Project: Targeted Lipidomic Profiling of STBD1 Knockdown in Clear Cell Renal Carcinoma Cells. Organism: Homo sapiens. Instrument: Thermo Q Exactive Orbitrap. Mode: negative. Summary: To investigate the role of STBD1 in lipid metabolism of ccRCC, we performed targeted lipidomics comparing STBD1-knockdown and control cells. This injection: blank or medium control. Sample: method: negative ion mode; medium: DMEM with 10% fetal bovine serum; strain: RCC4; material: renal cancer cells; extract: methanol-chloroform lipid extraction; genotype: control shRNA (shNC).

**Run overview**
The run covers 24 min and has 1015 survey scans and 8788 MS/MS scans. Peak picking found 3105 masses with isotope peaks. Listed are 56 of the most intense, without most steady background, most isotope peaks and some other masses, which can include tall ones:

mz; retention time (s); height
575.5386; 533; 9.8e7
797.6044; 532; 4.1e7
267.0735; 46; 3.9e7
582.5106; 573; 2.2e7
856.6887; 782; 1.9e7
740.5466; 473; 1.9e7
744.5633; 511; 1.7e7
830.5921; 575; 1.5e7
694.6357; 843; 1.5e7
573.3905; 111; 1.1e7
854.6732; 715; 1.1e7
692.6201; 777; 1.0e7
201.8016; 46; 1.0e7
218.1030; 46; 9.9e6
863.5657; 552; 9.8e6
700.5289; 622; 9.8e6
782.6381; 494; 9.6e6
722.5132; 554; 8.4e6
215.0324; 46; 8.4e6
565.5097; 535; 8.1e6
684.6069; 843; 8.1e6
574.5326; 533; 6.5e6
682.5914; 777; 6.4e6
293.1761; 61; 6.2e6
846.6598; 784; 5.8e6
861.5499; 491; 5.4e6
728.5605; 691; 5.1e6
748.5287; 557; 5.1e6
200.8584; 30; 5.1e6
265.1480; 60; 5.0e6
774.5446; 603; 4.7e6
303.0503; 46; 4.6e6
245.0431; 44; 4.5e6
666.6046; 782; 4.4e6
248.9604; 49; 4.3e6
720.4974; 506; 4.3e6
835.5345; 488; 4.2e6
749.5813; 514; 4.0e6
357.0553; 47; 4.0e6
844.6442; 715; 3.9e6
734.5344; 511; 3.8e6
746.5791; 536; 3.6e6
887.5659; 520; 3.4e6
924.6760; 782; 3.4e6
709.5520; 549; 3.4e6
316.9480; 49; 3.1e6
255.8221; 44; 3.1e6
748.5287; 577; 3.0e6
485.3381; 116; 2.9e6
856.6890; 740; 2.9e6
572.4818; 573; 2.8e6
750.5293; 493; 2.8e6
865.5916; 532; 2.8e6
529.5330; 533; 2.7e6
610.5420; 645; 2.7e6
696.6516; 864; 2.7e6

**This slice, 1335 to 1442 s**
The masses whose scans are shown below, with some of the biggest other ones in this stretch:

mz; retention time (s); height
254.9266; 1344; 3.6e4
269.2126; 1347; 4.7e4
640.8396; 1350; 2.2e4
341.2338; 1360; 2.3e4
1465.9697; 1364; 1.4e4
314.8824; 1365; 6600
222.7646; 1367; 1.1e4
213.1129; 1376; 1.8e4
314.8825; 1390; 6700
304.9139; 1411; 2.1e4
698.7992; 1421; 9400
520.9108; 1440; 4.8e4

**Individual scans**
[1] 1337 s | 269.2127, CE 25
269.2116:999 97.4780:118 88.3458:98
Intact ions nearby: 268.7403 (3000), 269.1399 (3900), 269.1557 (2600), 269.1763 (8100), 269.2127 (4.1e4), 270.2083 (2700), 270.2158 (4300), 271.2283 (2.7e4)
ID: Best ion formula, uncertain: C16H29O3-. A better scan would help confirm this.

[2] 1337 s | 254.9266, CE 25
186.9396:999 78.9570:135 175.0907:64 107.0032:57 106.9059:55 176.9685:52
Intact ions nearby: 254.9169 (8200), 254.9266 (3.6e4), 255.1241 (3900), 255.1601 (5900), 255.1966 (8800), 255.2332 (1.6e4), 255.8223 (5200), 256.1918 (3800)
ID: Likely inorganic or metal-containing ion. A better scan would help confirm this. The spectrum may be mixed.

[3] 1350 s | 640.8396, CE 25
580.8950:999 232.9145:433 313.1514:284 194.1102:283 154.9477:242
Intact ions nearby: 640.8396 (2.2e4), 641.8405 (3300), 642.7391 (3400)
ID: Likely inorganic or metal-containing ion.

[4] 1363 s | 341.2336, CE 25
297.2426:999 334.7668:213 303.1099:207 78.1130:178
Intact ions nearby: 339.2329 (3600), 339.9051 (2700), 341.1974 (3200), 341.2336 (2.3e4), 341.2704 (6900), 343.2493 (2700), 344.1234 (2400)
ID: Ion formula C19H33O5-; adduct and structure open.
Peak formulas, by exact mass: m/z 297.2426 C18H33O3- (CO2 lost)

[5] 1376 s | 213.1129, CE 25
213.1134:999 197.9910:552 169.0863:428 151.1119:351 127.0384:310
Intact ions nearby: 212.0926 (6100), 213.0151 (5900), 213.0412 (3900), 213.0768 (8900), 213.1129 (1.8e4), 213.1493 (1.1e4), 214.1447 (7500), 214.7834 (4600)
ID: Best ion formula, uncertain: C11H17O4-. A better scan would help confirm this. The spectrum may be mixed.

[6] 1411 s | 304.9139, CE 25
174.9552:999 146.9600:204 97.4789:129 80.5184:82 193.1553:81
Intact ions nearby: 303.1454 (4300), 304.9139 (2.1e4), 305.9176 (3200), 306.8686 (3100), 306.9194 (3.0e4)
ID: Likely inorganic or metal-containing ion. A better scan would help confirm this.

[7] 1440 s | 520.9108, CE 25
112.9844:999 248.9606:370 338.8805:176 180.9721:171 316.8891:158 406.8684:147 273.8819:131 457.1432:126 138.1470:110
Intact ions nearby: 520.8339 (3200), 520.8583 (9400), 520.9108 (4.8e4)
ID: Likely inorganic or metal-containing ion.

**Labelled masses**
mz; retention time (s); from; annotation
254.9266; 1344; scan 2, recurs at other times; probably an inorganic or metal-containing ion (perhaps background, or a peak's tail)
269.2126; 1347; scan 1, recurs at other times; tentatively C16H29O3- (perhaps background, or a peak's tail)
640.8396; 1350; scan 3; probably an inorganic or metal-containing ion
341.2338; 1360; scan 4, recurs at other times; C19H33O5- (perhaps background, or a peak's tail)
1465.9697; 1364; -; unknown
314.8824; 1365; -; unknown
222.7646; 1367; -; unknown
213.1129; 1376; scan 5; tentatively C11H17O4- (the spectrum may be mixed)
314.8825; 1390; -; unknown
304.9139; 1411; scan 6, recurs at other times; probably an inorganic or metal-containing ion (perhaps background, or a peak's tail)
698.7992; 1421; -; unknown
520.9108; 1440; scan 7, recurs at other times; probably an inorganic or metal-containing ion (perhaps background, or a peak's tail)